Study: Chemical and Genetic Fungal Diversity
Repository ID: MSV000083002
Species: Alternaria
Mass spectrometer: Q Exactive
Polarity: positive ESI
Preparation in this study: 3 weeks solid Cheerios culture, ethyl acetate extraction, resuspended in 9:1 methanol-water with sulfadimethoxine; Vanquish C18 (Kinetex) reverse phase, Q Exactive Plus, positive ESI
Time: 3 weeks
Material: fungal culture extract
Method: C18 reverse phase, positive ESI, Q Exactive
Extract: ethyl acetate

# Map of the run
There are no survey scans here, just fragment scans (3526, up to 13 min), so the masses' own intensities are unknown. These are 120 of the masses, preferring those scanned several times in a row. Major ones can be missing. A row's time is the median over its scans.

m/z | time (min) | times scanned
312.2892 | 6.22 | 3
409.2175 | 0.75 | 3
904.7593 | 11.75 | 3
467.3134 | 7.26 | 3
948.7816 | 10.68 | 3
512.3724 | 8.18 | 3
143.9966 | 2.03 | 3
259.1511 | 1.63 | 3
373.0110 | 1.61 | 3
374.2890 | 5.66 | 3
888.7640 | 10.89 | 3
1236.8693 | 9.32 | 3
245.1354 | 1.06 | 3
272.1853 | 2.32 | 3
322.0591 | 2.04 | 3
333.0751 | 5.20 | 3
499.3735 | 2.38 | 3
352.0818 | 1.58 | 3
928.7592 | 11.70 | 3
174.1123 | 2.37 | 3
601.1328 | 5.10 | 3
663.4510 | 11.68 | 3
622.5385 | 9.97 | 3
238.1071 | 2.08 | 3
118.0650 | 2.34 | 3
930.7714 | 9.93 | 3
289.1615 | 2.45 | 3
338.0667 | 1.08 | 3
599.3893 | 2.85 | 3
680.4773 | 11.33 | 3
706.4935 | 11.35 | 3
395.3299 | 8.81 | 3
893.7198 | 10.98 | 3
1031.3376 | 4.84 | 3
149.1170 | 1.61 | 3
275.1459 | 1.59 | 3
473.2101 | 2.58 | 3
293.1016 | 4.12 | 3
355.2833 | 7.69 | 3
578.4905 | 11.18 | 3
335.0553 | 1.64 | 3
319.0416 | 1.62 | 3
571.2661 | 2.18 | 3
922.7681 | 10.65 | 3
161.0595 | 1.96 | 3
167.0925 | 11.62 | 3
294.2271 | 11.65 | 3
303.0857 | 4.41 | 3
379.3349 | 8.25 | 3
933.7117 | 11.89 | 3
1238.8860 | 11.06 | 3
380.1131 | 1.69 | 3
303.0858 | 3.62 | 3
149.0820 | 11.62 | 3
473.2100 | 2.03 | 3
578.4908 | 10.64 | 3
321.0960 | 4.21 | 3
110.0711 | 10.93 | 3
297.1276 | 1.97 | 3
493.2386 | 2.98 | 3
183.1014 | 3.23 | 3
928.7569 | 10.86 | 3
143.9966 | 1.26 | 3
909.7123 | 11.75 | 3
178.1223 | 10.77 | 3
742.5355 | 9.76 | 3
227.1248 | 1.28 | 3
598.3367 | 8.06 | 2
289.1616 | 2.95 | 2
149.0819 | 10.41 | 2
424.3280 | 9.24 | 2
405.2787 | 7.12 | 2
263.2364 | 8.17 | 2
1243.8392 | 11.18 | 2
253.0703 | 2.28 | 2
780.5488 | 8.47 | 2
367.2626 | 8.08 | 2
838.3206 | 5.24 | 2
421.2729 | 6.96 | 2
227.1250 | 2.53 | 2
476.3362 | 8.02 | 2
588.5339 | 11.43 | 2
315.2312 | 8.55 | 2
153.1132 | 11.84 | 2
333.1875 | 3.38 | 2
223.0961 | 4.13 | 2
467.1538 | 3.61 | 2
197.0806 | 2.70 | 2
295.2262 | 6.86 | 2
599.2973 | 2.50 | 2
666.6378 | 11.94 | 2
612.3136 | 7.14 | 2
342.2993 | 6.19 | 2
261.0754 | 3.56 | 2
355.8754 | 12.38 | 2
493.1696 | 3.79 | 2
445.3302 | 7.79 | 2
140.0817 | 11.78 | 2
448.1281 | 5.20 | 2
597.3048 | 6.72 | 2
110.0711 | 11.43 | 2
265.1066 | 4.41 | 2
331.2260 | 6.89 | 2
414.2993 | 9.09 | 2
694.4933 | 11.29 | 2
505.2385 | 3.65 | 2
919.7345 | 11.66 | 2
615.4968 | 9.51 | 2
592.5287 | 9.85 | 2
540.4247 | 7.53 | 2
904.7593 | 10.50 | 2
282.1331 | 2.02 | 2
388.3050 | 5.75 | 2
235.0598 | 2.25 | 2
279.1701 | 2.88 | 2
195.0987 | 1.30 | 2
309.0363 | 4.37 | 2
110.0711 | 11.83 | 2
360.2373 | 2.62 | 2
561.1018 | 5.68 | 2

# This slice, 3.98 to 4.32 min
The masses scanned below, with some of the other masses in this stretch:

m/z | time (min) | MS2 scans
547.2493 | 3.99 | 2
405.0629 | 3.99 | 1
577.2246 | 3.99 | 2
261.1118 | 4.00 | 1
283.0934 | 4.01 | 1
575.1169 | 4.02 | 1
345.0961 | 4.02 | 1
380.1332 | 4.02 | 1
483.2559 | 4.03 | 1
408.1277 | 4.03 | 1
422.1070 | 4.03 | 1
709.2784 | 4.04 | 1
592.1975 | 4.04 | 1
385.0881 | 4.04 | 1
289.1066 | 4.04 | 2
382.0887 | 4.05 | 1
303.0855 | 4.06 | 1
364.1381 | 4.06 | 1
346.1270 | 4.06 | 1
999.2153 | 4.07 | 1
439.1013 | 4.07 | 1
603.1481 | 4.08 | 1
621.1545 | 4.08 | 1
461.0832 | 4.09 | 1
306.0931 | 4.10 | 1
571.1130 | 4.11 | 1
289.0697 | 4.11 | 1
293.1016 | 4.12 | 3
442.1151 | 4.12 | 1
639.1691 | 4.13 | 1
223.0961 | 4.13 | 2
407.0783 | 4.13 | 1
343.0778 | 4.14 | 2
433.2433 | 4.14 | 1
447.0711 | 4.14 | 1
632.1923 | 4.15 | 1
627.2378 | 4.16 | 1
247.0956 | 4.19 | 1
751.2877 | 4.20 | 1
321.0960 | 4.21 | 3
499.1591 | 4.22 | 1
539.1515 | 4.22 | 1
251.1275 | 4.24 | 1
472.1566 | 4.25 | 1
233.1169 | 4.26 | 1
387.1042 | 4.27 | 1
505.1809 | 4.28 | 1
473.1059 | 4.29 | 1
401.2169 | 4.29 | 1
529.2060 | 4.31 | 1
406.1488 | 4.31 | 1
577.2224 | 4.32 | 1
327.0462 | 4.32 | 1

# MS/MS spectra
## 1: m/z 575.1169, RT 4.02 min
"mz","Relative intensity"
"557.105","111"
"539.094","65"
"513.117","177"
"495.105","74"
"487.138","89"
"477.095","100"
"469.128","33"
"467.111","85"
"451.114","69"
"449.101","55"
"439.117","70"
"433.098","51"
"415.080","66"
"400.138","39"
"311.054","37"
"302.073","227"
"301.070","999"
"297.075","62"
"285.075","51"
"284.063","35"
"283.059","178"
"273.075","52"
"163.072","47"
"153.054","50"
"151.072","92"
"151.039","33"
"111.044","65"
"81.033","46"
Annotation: Ion C30H23O12+, likely [M+H]+ of C30H22O12; structure open. Confidence 0.75.
Assigned peaks: 557.105 C30H21O11+ (loss of H2O); 513.117 C29H21O9+ (loss of CH2O3); 495.105 C29H19O8+ (loss of CH4O4); 487.138 C28H23O8+ (loss of C2O4); 477.095 C29H17O7+; 467.111 C28H19O7+; 449.101 C28H17O6+; 439.117 C27H19O6+; 415.080 C24H15O7+; 301.070 C16H13O6+; 297.075 C17H13O5+; 285.075 C16H13O5+; 283.059 C16H11O5+; 273.075 C15H13O5+; 153.054 C8H9O3+; 111.044 C6H7O2+; 81.033 C5H5O+
Possible structures for C30H22O12 [M+H]+ (probability): 7% COc1cc(O)c2c(c1)C1=C(C3=C4c5cc(OC)cc(O)c5C(=O)OC4(C)C=C(O)C3=O)C(=O)C(O)=CC1(C)OC2=O; 4% Rubroskyrin, CC1=CC(=O)c2c(O)c3c(c(O)c2C1=O)C1C(O)C(C3=O)C23C(=O)c4c(O)c(C)cc(O)c4C(O)=C2C(=O)CC(O)C13; 89% other

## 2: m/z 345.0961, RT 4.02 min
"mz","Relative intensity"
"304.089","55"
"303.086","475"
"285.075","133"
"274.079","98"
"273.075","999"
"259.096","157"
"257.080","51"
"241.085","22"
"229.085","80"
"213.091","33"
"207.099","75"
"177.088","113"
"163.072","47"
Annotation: Ion C18H17O7+, likely [M+H]+ of C18H16O7; structure open. Confidence 0.89.
Assigned peaks: 303.086 C16H15O6+ (loss of C2H2O); 285.075 C16H13O5+ (loss of C2H4O2); 273.075 C15H13O5+ (loss of C3H4O2); 259.096 C15H15O4+ (loss of C3H2O3); 257.080 C15H13O4+ (loss of C3H4O3); 229.085 C14H13O3+

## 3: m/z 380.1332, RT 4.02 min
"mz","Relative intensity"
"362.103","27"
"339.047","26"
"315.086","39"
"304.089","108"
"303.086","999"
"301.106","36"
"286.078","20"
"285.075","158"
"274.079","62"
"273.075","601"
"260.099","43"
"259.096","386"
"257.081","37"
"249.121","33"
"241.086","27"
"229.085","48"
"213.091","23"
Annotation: Ion C18H22NO8+, likely [M+NH4]+ of C18H18O8; structure open. Confidence 0.99.
Assigned peaks: 303.086 C16H15O6+ (loss of C2H7NO2); 285.075 C16H13O5+; 273.075 C15H13O5+; 259.096 C15H15O4+; 229.085 C14H13O3+

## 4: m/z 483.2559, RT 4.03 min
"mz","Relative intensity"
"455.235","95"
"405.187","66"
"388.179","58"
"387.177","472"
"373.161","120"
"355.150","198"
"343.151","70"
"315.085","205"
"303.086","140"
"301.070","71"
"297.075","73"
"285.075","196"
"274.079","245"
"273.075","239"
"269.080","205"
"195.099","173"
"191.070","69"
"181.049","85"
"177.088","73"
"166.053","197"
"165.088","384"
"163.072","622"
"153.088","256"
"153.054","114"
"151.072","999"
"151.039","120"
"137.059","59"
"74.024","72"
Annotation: Small ions: 153.054 C8H9O3+, 74.024 C2H4NO2+.

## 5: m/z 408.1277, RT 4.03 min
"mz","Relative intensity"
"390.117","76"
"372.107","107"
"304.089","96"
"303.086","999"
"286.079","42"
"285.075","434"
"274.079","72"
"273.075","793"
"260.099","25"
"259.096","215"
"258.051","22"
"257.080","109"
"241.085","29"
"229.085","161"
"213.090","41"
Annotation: Ion C19H22NO9+, likely [M+H]+ of C19H21NO9; structure open. Confidence 0.99. Likely class: Benzene and substituted derivatives.
Assigned peaks: 390.117 C19H20NO8+ (loss of H2O); 372.107 C19H18NO7+ (loss of 2 H2O); 303.086 C16H15O6+; 285.075 C16H13O5+; 273.075 C15H13O5+; 259.096 C15H15O4+; 257.080 C15H13O4+; 229.085 C14H13O3+; 213.090 C14H13O2+
Possible structures for C19H21NO9 [M+H]+ (probability): 20% COc1cc(O)c(Oc2cc(C)cc(O)c2C(=O)NC(CO)C(=O)O)c(CO)c1 (in silico); 80% other

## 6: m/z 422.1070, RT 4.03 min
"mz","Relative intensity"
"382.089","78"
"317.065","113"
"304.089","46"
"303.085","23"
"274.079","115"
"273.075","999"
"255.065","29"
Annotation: Ion formula C19H20NO10+; adduct and structure open. Confidence 0.97. Likely class: Benzene and substituted derivatives.
Assigned peaks: 317.065 C16H13O7+; 273.075 C15H13O5+

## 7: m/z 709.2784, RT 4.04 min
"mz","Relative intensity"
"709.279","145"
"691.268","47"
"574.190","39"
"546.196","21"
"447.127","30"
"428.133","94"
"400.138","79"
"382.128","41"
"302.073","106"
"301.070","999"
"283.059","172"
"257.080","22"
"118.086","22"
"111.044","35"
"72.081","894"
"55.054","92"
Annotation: Small ions: 72.081 C4H10N+, 55.054 C4H7+. Tentative formulas, best first: C33H45N2O15+, score 0.08.

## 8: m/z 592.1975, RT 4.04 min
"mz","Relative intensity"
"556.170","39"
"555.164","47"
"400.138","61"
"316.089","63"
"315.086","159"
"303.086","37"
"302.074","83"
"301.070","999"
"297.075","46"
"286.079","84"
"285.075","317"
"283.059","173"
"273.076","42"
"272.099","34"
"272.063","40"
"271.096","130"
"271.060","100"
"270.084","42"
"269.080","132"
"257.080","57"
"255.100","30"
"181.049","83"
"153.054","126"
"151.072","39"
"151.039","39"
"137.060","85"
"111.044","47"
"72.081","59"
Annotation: Small ions: 153.054 C8H9O3+, 72.081 C4H10N+. Tentative formulas, best first: C23H34N3O15+, score 0.12.

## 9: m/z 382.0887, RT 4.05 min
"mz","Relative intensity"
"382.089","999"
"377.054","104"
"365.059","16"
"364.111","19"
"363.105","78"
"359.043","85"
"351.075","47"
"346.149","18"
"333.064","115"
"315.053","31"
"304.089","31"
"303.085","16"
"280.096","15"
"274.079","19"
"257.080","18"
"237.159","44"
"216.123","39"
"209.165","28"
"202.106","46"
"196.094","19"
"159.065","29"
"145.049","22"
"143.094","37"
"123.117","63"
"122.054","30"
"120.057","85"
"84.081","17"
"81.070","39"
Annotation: Small ions: 159.065 C7H11O4+, 145.049 C6H9O4+, 123.117 C9H15+, 84.081 C5H10N+, 81.070 C6H9+.

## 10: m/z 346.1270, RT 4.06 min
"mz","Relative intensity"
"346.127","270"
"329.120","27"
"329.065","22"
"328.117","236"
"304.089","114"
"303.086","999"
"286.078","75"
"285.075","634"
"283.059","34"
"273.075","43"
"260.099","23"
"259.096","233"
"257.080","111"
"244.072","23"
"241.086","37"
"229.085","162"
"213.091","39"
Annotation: Ion formula probably C18H20NO6+. This scan alone may not settle the call. Confidence 0.76.
Assigned peaks: 346.127 C18H20NO6+ precursor; 328.117 C18H18NO5+ (loss of H2O); 303.086 C16H15O6+ (loss of C2H5N); 285.075 C16H13O5+ (loss of C2H7NO); 273.075 C15H13O5+ (loss of C3H7NO); 259.096 C15H15O4+ (loss of C3H5NO2); 257.080 C15H13O4+ (loss of C3H7NO2); 229.085 C14H13O3+

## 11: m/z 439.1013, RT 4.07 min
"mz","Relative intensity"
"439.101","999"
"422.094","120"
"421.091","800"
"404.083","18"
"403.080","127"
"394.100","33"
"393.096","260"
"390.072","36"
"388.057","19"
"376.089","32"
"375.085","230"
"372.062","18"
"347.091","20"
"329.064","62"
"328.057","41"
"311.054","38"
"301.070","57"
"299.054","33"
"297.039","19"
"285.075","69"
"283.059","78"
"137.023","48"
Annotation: Ion C23H19O9+, likely [M+H]+ of C23H18O9; structure open. Confidence 0.97.
Assigned peaks: 439.101 C23H19O9+ precursor; 421.091 C23H17O8+ (loss of H2O); 403.080 C23H15O7+ (loss of 2 H2O); 393.096 C22H17O7+ (loss of CH2O2); 375.085 C22H15O6+ (loss of CH2O2 + H2O); 329.064 C17H13O7+; 311.054 C17H11O6+; 301.070 C16H13O6+; 299.054 C16H11O6+; 285.075 C16H13O5+; 283.059 C16H11O5+; 137.023 C7H5O3+

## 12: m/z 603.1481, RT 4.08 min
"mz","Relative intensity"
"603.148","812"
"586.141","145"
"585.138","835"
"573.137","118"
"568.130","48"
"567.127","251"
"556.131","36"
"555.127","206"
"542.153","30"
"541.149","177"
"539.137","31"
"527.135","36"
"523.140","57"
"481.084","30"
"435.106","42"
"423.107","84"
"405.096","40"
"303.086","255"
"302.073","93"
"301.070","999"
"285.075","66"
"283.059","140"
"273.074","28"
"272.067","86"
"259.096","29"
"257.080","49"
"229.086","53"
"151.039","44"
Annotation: Ion formula probably C32H27O12+. Confidence 0.78.
Assigned peaks: 603.148 C32H27O12+ precursor; 585.138 C32H25O11+ (loss of H2O); 573.137 C31H25O11+ (loss of CH2O); 567.127 C32H23O10+ (loss of 2 H2O); 555.127 C31H23O10+ (loss of CH4O2); 541.149 C31H25O9+ (loss of CH2O3); 435.106 C24H19O8+; 423.107 C23H19O8+; 303.086 C16H15O6+; 301.070 C16H13O6+; 285.075 C16H13O5+; 283.059 C16H11O5+; 257.080 C15H13O4+; 229.086 C14H13O3+; 151.039 C8H7O3+

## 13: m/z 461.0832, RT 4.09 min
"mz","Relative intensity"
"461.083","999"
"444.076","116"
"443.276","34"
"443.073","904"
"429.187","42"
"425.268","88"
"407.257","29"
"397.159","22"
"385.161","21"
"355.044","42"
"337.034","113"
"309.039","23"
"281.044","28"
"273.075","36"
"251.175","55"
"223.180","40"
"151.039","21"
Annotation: Appears at about the same time as scan 11, and the two masses fit one molecule, C23H18O9, as [M+H]+ there and [M+Na]+ here. So this ion is probably C23H18NaO9+.
Assigned peaks: 461.083 C23H18NaO9+ precursor; 443.073 C23H16NaO8+ (loss of H2O); 355.044 C18H11O8+

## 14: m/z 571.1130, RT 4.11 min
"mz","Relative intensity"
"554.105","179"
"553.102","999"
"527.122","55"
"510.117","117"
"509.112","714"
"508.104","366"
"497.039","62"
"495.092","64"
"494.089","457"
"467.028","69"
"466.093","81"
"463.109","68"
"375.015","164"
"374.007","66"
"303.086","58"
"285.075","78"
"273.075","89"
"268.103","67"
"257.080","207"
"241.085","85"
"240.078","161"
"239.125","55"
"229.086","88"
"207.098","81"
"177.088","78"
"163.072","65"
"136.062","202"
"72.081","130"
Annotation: Precursor loses H2O to 553.102. Small ions: 136.062 C5H6N5+, 72.081 C4H10N+. Often a marker: 136.062 (protonated adenine); isomers are possible. Tentative formulas, best first: C23H17F2N8O8+, score 0.50; C20H18F3N8O9+, score 0.50.

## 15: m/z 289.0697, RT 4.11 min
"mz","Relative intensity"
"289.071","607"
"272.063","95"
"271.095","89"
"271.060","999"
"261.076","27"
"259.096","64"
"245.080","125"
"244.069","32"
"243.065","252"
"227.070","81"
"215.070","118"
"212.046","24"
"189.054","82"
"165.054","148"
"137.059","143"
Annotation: Ion formula C15H13O6+; adduct and structure open. Confidence 1.00.
Assigned peaks: 289.071 C15H13O6+ precursor; 271.060 C15H11O5+ (loss of H2O); 245.080 C14H13O4+ (loss of CO2); 243.065 C14H11O4+ (loss of CH2O2); 227.070 C14H11O3+ (loss of CH2O3); 215.070 C13H11O3+ (loss of C2H2O3); 189.054 C11H9O3+; 165.054 C9H9O3+; 137.059 C8H9O2+

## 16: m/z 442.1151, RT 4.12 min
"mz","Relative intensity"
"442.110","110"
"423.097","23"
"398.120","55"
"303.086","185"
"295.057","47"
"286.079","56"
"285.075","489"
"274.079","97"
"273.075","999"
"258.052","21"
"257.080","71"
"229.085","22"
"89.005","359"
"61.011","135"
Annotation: Ion C19H24NO9S+, likely [M+NH4]+ of C19H20O9S; structure open. Another ion of the same compound would help confirm this. Confidence 0.88.
Assigned peaks: 303.086 C16H15O6+; 285.075 C16H13O5+; 273.075 C15H13O5+; 257.080 C15H13O4+; 89.005 C3H5OS+; 61.011 C2H5S+

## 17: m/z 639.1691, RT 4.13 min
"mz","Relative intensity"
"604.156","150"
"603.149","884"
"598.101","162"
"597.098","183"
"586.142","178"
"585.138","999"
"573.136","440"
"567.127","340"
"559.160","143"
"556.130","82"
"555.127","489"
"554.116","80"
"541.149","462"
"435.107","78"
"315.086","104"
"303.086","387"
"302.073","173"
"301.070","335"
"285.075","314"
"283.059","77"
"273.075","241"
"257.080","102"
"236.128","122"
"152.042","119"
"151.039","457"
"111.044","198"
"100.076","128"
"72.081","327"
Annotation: Precursor loses 2 H2O to 603.149, 3 H2O to 585.138. Small ions: 111.044 C6H7O2+, 100.076 C5H10NO+, 72.081 C4H10N+.

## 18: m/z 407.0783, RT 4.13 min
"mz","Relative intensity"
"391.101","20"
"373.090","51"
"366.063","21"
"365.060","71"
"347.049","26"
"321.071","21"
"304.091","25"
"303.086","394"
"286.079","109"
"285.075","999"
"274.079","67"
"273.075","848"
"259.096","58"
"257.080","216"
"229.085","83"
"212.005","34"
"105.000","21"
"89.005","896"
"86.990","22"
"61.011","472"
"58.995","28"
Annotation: Elutes with scan 16, and the two masses fit one molecule, C19H20O9S, as [M+NH4]+ there and [M+H-H2O]+ here. Without that clue: Tentative formulas, best first: C11H23N2O10S2+, score 0.54. If C11H23N2O10S2+: fragment formulas: 373.090 C11H21N2O10S+, 303.086 C8H19N2O8S+, 285.075 C8H17N2O7S+, 273.075 C7H17N2O7S+, 259.096 C7H19N2O6S+, 257.080 C7H17N2O6S+, 229.085 C6H17N2O5S+, 89.005 C3H5OS+, 61.011 C2H5S+.

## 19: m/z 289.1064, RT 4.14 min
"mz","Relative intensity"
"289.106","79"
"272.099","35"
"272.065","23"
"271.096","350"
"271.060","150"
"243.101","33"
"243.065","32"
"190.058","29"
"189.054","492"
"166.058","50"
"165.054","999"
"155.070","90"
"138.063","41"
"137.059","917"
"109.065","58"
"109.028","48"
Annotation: Ion C16H17O5+, likely [M+H]+ of C16H16O5; structure open. Confidence 0.86.
Assigned peaks: 289.106 C16H17O5+ precursor; 271.096 C16H15O4+ (loss of H2O); 189.054 C11H9O3+; 165.054 C9H9O3+; 155.070 C8H11O3+; 137.059 C8H9O2+; 109.065 C7H9O+; 109.028 C6H5O2+
Possible structures for C16H16O5 [M+H]+ (probability): 24% Ascomfuran A, COc1cc(O)c2c(c1)COC2c1c(O)cc(C)cc1O; 76% other

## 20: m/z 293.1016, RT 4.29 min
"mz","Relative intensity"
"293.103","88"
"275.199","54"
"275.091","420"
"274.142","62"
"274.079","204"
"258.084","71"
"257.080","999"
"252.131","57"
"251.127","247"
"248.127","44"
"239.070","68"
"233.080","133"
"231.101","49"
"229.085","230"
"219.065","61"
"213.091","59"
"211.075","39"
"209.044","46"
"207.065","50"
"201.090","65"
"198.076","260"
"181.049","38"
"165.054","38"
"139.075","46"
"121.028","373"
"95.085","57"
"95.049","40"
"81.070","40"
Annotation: Ion C15H17O6+, likely [M+H]+ of C15H16O6; structure open. Confidence 0.95.
Assigned peaks: 293.103 C15H17O6+ precursor; 275.091 C15H15O5+ (loss of H2O); 257.080 C15H13O4+ (loss of 2 H2O); 239.070 C15H11O3+ (loss of 3 H2O); 233.080 C13H13O4+ (loss of C2H4O2); 231.101 C14H15O3+ (loss of CH2O3); 229.085 C14H13O3+ (loss of CH2O2 + H2O); 219.065 C12H11O4+ (loss of C3H6O2); 213.091 C14H13O2+ (loss of CH4O4); 209.044 C10H9O5+ (loss of C5H8O); 207.065 C11H11O4+ (loss of C4H6O2); 201.090 C13H13O2+ (loss of C2H4O4); 139.075 C8H11O2+; 121.028 C7H5O2+; 95.085 C7H11+; 95.049 C6H7O+
Possible structures for C15H16O6 [M+H]+ (probability): 16% Altenuene, COc1cc(O)c2c(c1)C1=CC(O)C(O)CC1(C)OC2=O; 84% other

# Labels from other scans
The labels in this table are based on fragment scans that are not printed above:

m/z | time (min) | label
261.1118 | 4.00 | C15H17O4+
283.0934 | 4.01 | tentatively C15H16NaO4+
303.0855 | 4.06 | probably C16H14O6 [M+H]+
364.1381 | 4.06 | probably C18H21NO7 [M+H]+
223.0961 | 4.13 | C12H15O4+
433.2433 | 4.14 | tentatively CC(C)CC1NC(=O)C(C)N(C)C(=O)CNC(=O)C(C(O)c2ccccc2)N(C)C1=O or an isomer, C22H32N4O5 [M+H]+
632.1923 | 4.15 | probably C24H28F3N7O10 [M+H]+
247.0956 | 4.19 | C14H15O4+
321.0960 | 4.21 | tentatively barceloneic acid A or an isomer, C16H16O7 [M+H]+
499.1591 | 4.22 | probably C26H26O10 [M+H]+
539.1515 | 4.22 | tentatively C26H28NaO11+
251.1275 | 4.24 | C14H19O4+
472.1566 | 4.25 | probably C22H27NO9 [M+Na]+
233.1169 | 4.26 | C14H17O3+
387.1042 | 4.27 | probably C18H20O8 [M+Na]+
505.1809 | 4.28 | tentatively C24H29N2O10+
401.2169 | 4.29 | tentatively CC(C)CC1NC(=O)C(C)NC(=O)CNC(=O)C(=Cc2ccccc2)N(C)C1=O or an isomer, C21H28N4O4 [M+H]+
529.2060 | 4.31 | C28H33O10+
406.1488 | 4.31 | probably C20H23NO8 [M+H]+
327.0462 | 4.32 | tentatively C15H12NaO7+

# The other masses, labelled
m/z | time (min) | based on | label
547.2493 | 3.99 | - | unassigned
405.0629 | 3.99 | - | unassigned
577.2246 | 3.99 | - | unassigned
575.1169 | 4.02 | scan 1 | probably C30H22O12 [M+H]+
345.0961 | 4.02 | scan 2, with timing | probably [M+H-H2O]+ of the molecule that gives 380.1332 (C18H18O8)
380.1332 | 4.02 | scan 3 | probably C18H18O8 [M+NH4]+
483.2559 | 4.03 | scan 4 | unassigned
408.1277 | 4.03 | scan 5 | probably C19H21NO9 [M+H]+
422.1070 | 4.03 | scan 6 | C19H20NO10+
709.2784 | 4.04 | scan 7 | unassigned
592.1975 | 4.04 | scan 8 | unassigned
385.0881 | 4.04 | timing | probably [M+Na]+ of the molecule that gives 380.1332 (C18H18O8)
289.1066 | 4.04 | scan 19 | probably C16H16O5 [M+H]+
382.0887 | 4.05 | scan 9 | unassigned
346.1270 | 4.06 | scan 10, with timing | probably [M+H-H2O]+ of the molecule that gives 364.1381 (C18H21NO7)
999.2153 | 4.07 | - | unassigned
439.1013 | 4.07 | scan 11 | probably C23H18O9 [M+H]+
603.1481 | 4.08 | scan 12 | tentatively C32H27O12+
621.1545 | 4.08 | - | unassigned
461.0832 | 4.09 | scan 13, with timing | probably [M+Na]+ of the molecule that gives 439.1013 (C23H18O9)
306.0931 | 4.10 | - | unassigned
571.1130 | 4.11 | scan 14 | unassigned
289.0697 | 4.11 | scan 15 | C15H13O6+
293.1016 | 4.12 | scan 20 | probably C15H16O6 [M+H]+
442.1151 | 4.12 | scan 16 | probably C19H20O9S [M+NH4]+
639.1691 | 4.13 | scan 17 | unassigned
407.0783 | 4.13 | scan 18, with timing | probably [M+H-H2O]+ of the molecule that gives 442.1151 (C19H20O9S)
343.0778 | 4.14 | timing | probably [M+Na]+ of the molecule that gives 321.0960 (tentatively barceloneic acid A or an isomer)
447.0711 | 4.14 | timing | probably [M+Na]+ of the molecule that gives 442.1151 (C19H20O9S)
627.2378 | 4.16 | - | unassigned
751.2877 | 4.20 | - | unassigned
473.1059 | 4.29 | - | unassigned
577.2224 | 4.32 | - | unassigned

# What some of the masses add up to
- At 4.02 min, 3 masses probably come from one molecule, C18H18O8: 380.1332 [M+NH4]+, 385.0881 [M+Na]+ and 345.0961 [M+H-H2O]+.
- At 4.06 min, 2 masses probably come from one molecule, C18H21NO7: 364.1381 [M+H]+ and 346.1270 [M+H-H2O]+.
- At 4.07 min, 2 masses probably come from one molecule, C23H18O9: 439.1013 [M+H]+ and 461.0832 [M+Na]+.
- At 4.12 min, 3 masses probably come from one molecule, C19H20O9S: 442.1151 [M+NH4]+, 447.0711 [M+Na]+ and 407.0783 [M+H-H2O]+.
- At 4.21 min, 2 masses probably come from one molecule, tentatively barceloneic acid A or an isomer (C16H16O7): 321.0960 [M+H]+ and 343.0778 [M+Na]+.